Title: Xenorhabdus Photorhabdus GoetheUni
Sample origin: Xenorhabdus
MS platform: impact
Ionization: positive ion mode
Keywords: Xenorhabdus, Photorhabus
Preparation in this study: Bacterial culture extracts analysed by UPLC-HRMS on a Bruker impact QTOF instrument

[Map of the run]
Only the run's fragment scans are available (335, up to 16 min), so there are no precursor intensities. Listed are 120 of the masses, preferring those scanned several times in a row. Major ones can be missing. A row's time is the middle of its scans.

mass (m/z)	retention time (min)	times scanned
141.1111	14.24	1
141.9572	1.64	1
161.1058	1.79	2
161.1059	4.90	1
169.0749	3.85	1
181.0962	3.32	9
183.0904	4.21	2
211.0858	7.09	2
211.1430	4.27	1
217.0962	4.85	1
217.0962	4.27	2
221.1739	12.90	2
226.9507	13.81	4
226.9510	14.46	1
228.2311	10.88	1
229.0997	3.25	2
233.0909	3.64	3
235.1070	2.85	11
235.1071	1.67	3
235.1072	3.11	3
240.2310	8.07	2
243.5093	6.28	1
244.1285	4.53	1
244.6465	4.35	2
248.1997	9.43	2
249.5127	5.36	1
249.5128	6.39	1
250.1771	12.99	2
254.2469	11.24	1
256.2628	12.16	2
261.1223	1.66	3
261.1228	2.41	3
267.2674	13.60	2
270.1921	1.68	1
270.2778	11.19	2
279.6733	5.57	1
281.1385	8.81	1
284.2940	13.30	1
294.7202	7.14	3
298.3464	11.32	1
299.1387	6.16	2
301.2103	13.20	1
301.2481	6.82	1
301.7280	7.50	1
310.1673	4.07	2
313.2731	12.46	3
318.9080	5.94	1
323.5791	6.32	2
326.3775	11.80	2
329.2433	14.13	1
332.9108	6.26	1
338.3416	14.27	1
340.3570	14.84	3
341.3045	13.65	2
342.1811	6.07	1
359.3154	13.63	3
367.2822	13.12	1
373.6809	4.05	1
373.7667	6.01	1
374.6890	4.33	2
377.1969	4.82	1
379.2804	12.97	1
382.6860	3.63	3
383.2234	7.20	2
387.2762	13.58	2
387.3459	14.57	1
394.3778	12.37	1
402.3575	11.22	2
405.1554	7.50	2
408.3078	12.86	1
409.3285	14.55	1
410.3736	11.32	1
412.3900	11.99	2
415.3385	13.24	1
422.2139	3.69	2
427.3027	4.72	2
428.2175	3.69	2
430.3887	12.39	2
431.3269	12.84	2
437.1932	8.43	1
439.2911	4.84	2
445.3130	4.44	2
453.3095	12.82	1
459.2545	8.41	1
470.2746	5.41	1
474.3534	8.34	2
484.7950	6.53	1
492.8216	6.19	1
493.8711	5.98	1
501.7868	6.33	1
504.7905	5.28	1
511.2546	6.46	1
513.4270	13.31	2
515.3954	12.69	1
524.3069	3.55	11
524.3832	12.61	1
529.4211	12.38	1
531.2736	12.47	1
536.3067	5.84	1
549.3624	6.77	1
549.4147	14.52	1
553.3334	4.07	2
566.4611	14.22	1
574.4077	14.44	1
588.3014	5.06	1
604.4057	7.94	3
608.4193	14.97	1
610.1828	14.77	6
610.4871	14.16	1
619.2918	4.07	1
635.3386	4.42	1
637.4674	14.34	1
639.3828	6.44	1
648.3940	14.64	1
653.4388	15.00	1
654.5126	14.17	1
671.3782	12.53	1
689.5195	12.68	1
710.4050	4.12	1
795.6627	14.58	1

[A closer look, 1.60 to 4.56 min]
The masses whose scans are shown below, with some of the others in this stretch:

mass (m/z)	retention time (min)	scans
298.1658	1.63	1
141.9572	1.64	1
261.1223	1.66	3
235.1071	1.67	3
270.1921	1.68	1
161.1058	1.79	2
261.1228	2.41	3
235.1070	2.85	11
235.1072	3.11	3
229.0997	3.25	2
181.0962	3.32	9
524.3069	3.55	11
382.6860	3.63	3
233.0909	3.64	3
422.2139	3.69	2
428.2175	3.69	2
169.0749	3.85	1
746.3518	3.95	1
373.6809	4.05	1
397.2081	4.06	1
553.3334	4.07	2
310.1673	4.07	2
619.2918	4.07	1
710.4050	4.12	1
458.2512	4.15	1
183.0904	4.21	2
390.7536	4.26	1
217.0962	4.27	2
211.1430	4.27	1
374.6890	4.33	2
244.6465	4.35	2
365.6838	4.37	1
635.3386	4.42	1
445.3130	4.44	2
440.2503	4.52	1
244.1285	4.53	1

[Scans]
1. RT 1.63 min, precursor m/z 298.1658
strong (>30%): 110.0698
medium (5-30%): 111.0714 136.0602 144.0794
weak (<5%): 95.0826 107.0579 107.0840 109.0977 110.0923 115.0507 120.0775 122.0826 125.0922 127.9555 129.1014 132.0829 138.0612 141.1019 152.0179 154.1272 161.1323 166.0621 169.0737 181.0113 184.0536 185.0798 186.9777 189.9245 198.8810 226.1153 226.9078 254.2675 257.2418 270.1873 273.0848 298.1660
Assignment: Ion C16H20N5O+, likely [M+H]+ of C16H19N5O; structure open.
Peaks: 107.0579: C6H7N2+ | 110.0698: C5H8N3+ | 129.1014: C6H13N2O+ | 136.0602: C5H6N5+ | 141.1019: C7H13N2O+ | 144.0794: C10H10N+ | 298.1660: C16H20N5O+ (precursor)
Candidates for C16H19N5O [M+H]+, with the chance of each: NC(Cc1cnc[nH]1)C(=O)NCCc1cc2ccccc2[nH]1 (7%) | NC(Cc1cnc[nH]1)C(=O)NCCc1c[nH]c2ccccc12 (5%) | none of these (88%)

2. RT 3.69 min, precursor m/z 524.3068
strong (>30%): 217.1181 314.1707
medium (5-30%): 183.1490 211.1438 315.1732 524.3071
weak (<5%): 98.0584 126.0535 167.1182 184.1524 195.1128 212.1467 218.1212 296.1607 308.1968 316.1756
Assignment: Ion C25H42N5O7+, likely [M+H]+ of C25H41N5O7; structure open.
Peaks: 183.1490: C10H19N2O+ | 211.1438: C11H19N2O2+ | 217.1181: C9H17N2O4+ | 524.3071: C25H42N5O7+ (precursor)
Candidates for C25H41N5O7 [M+H]+, with the chance of each: CCC(C)C(NC(=O)C1CCCN1)C(=O)N1CCCC1C(=O)N1CCCC1C(=O)NC(C(=O)O)C(C)O (in silico) (16%) | CC(C)CC(NC(=O)C1CCCN1)C(=O)N1CCCC1C(=O)N1CCCC1C(=O)NC(C(=O)O)C(C)O (in silico) (8%) | none of these (76%)

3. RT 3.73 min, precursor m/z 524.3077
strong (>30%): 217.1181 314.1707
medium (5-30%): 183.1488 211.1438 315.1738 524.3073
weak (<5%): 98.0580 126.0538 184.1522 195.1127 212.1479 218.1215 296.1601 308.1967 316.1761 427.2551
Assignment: Ion C25H42N5O7+, likely [M+H]+ of C25H41N5O7; structure open. Likely class: Polypeptides.
Peaks: 183.1488: C10H19N2O+ | 211.1438: C11H19N2O2+ | 524.3073: C25H42N5O7+ (precursor)
Candidates for C25H41N5O7 [M+H]+, with the chance of each: CCC(C)C(NC(=O)C1CCCN1)C(=O)N1CCCC1C(=O)N1CCCC1C(=O)NC(C(=O)O)C(C)O (in silico) (16%) | CC(C)CC(NC(=O)C1CCCN1)C(=O)N1CCCC1C(=O)N1CCCC1C(=O)NC(C(=O)O)C(C)O (in silico) (8%) | none of these (76%)

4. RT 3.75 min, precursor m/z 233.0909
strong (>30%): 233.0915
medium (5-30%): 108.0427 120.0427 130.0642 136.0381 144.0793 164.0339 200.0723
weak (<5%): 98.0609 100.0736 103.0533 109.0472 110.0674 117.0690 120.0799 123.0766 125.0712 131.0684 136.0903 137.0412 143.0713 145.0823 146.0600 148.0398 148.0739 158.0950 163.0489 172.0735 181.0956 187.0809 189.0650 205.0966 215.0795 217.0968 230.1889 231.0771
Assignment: Best ion formula, uncertain: C12H13N2O3+.
Peaks: 98.0609: C5H8NO+ | 103.0533: C8H7+ | 108.0427: C6H6NO+ | 117.0690: C9H9+ | 120.0427: C7H6NO+ | 120.0799: C8H10N+ | 125.0712: C6H9N2O+ | 130.0642: C9H8N+ | 136.0381: C7H6NO2+ | 144.0793: C10H10N+ | 146.0600: C9H8NO+ | 148.0398: C8H6NO2+ | 148.0739: C9H10NO+ | 158.0950: C11H12N+ | 163.0489: C8H7N2O2+ | 164.0339: C8H6NO3+ | 172.0735: C11H10NO+ | 189.0650: C10H9N2O2+ | 205.0966: C11H13N2O2+ | 215.0795: C12H11N2O2+ | 233.0915: C12H13N2O3+ (precursor)

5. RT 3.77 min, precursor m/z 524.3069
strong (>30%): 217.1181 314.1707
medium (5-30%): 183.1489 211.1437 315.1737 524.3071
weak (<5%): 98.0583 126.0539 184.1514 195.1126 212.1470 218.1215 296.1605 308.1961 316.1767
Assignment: Ion C25H42N5O7+, likely [M+H]+ of C25H41N5O7; structure open. Likely class: Polypeptides.
Peaks: 183.1489: C10H19N2O+ | 211.1437: C11H19N2O2+ | 217.1181: C9H17N2O4+ | 524.3071: C25H42N5O7+ (precursor)
Candidates for C25H41N5O7 [M+H]+, with the chance of each: CCC(C)C(NC(=O)C1CCCN1)C(=O)N1CCCC1C(=O)N1CCCC1C(=O)NC(C(=O)O)C(C)O (in silico) (16%) | CC(C)CC(NC(=O)C1CCCN1)C(=O)N1CCCC1C(=O)N1CCCC1C(=O)NC(C(=O)O)C(C)O (in silico) (8%) | none of these (76%)

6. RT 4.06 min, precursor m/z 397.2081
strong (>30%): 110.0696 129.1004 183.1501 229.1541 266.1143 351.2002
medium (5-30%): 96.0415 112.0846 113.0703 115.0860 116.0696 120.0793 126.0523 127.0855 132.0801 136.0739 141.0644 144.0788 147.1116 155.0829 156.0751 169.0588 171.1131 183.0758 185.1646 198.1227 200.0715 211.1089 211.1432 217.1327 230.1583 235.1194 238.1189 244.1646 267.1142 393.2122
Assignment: Ion C18H29N4O6+, likely [M+H]+ of C18H28N4O6; structure open.
Peaks: 110.0696: C5H8N3+ | 112.0846: C5H10N3+ | 113.0703: C5H9N2O+ | 115.0860: C5H11N2O+ | 116.0696: C5H10NO2+ | 120.0793: C8H10N+ | 127.0855: C6H11N2O+ | 129.1004: C6H13N2O+ | 132.0801: C9H10N+ | 136.0739: C8H10NO+ | 141.0644: C6H9N2O2+ | 144.0788: C10H10N+ | 147.1116: C6H15N2O2+ | 155.0829: C12H11+ | 156.0751: C6H10N3O2+ | 169.0588: C7H9N2O3+ | 171.1131: C8H15N2O2+ | 183.0758: C8H11N2O3+ | 185.1646: C10H21N2O+ | 198.1227: C9H16N3O2+ | 211.1089: C15H15O+ | 211.1432: C11H19N2O2+ | 217.1327: C13H17N2O+ | 229.1541: C11H21N2O3+ | 244.1646: C11H22N3O3+ | 351.2002: C17H27N4O4+

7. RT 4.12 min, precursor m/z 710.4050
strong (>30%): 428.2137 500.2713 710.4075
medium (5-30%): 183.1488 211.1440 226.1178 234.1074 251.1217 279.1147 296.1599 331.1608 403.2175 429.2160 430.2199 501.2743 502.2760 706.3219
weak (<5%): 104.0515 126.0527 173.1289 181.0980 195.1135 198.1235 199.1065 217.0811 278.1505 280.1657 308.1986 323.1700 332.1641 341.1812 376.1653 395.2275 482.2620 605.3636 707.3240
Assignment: Best ion formula, uncertain: C33H56N7O10+.
Peaks: 183.1488: C10H19N2O+ | 211.1440: C11H19N2O2+ | 226.1178: C10H16N3O3+ | 605.3636: C30H49N6O7+ | 710.4075: C33H56N7O10+ (precursor)

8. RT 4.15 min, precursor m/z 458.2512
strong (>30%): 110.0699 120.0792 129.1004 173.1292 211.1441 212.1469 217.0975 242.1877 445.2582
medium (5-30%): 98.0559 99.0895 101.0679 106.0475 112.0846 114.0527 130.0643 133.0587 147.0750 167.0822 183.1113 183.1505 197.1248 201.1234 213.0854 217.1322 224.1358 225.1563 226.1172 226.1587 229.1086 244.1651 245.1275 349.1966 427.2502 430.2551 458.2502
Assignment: Losses from the precursor: CO to 430.2551. Fragments with one fitting formula: 106.0475 C3H8NO3+, 99.0895 C5H11N2+. No confident formula. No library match.

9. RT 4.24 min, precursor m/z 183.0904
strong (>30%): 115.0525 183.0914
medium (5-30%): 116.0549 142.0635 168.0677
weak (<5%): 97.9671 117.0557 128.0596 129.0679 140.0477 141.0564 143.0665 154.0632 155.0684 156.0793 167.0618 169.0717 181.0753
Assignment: Harman, Cc1nccc2c1[nH]c1ccccc12; C12H10N2, [M+H]+. No standard was run. Likely class: Harmala alkaloids.
Peaks: 115.0525: C9H7+ | 142.0635: C10H8N+ | 183.0914: C12H11N2+ (precursor)
Candidates for C12H10N2 [M+H]+, with the chance of each: Harman, Cc1nccc2c1[nH]c1ccccc12 (93%) | none of these (7%)

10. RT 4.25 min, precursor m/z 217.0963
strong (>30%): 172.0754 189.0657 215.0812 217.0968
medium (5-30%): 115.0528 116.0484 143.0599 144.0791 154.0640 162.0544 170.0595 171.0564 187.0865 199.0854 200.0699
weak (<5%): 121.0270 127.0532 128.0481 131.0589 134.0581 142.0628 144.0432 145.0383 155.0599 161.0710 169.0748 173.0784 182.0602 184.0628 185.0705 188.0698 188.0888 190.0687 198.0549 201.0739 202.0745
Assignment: Ion C12H13N2O2+, likely [M+H]+ of C12H12N2O2; structure open.
Peaks: 115.0528: C9H7+ | 116.0484: C8H6N+ | 121.0270: C7H5O2+ | 127.0532: C10H7+ | 128.0481: C9H6N+ | 134.0581: C8H8NO+ | 142.0628: C10H8N+ | 143.0599: C9H7N2+ | 144.0432: C9H6NO+ | 144.0791: C10H10N+ | 145.0383: C8H5N2O+ | 154.0640: C11H8N+ | 155.0599: C10H7N2+ | 161.0710: C9H9N2O+ | 162.0544: C9H8NO2+ | 170.0595: C11H8NO+ | 172.0754: C11H10NO+ | 182.0602: C12H8NO+ | 185.0705: C11H9N2O+ | 187.0865: C11H11N2O+ | 188.0698: C11H10NO2+ | 189.0657: C10H9N2O2+ | 199.0854: C12H11N2O+ | 200.0699: C12H10NO2+ | 217.0968: C12H13N2O2+ (precursor)

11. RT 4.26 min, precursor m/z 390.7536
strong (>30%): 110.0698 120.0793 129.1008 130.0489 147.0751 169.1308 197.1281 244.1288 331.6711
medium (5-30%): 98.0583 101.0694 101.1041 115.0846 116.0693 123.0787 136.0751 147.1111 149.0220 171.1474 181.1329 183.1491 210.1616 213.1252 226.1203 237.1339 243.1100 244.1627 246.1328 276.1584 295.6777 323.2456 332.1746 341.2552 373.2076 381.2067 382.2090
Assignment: Fragments with one fitting formula: 116.0693 C5H10NO2+, 115.0846 C5H11N2O+, 101.0694 C4H9N2O+. No confident formula. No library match.

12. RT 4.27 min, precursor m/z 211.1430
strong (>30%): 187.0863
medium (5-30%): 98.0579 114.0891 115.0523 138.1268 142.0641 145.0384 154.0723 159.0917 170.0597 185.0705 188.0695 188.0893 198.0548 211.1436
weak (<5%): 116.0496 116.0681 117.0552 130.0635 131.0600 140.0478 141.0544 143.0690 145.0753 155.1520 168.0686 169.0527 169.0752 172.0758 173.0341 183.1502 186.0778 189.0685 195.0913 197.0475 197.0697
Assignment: Ion formula C11H19N2O2+; adduct and structure open. Some main peaks are unassigned, so the spectrum may be mixed.

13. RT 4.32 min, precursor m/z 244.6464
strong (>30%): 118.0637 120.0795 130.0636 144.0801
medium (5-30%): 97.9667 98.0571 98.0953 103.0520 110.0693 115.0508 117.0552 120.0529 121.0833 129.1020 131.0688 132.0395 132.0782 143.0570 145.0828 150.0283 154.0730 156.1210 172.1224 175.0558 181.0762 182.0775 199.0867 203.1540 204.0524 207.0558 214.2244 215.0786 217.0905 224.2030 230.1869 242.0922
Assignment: No confident formula. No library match.

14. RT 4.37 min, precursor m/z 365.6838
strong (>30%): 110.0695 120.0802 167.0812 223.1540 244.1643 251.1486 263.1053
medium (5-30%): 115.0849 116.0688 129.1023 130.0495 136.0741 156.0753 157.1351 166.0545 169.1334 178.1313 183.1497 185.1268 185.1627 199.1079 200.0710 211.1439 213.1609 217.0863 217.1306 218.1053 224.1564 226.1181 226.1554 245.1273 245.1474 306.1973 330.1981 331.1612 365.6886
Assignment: Fragments with one fitting formula: 116.0688 C5H10NO2+, 115.0849 C5H11N2O+. No confident formula. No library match.

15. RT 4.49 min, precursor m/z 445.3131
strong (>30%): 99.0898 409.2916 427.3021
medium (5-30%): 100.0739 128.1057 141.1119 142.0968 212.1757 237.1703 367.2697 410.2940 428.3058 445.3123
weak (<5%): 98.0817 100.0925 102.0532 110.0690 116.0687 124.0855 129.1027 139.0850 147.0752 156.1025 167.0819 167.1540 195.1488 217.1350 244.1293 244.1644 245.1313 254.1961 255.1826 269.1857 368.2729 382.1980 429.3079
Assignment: Ion formula C20H41N6O5+; adduct and structure open. Another ion of the same compound would help confirm this.
Peaks: 99.0898: C5H11N2+ | 100.0739: C5H10NO+ | 110.0690: C5H8N3+ | 116.0687: C5H10NO2+ | 128.1057: C7H14NO+ | 141.1119: C6H13N4+ | 142.0968: C6H12N3O+ | 156.1025: C8H14NO2+ | 195.1488: C11H19N2O+ | 367.2697: C19H35N4O3+ | 409.2916: C20H37N6O3+ | 427.3021: C20H39N6O4+ | 445.3123: C20H41N6O5+ (precursor)

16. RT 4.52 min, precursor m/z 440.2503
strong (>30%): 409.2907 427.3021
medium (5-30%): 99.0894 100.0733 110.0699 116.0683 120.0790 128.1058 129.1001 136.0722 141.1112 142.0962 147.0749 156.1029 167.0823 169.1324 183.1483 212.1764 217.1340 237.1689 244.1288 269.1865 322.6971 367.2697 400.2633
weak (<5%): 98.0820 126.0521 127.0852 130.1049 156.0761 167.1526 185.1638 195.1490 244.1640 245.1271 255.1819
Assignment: Best ion formula, uncertain: C20H34N5O6+. This scan alone may not settle the call. Some main peaks are unassigned, so the spectrum may be mixed.

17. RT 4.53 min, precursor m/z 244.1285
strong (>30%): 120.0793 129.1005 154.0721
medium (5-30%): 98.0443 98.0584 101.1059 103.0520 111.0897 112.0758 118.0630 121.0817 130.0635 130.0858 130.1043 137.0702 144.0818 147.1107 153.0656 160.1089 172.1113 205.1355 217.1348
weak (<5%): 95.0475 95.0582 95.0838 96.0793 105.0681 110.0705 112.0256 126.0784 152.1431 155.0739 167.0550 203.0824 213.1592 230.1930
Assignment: Losses from the precursor: C3H9NO2 to 153.0656. Candidate ion formulas, none certain: C10H18N3O4+ 0.51. Top candidate: [M+H]+ of C10H17N3O4. Under C10H18N3O4+: assigned ions: 153.0656 C7H9N2O2+, 147.1107 C6H15N2O2+, 137.0702 C7H9N2O+, 130.0858 C6H12NO2+, 130.0635 C9H8N+, 129.1005 C6H13N2O+, 120.0793 C8H10N+, 118.0630 C8H8N+, 112.0758 C6H10NO+, 111.0897 C6H11N2+, 110.0705 C5H8N3+, 105.0681 C8H9+, 103.0520 C8H7+, 101.1059 C5H13N2+, 98.0584 C5H8NO+, 96.0793 C6H10N+. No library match.

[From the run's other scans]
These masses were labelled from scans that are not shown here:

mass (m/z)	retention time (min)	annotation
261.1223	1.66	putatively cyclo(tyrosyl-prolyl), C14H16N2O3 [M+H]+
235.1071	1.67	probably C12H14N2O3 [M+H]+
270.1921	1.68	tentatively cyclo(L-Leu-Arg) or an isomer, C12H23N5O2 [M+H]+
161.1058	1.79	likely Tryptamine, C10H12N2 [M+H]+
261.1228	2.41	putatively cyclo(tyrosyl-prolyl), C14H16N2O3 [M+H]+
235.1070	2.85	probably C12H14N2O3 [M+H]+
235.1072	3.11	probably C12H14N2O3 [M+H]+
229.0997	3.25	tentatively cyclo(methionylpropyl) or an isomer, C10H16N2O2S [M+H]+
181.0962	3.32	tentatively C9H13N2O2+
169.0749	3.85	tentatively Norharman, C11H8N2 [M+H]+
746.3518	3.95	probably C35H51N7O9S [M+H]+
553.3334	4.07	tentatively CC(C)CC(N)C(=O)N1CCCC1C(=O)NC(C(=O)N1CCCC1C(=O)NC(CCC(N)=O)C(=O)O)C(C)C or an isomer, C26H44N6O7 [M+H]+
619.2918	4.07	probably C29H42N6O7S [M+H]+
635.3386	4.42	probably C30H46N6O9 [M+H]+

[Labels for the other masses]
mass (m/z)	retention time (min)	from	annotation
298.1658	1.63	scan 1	probably C16H19N5O [M+H]+
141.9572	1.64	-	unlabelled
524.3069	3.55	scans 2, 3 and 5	probably C25H41N5O7 [M+H]+
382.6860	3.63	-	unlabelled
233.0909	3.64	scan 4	tentatively C12H13N2O3+
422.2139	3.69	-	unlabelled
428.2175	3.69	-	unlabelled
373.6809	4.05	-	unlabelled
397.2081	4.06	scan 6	probably C18H28N4O6 [M+H]+
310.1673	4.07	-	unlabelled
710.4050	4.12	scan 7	tentatively C33H56N7O10+
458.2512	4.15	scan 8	unlabelled
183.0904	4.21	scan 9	Harman, C12H10N2 [M+H]+
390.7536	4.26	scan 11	unlabelled
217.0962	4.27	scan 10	probably C12H12N2O2 [M+H]+
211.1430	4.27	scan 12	probably C11H19N2O2+ (the spectrum may be mixed)
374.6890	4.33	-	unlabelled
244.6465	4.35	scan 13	unlabelled
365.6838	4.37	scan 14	unlabelled
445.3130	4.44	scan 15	probably C20H41N6O5+
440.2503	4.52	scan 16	tentatively C20H34N5O6+ (the spectrum may be mixed)
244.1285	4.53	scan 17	unlabelled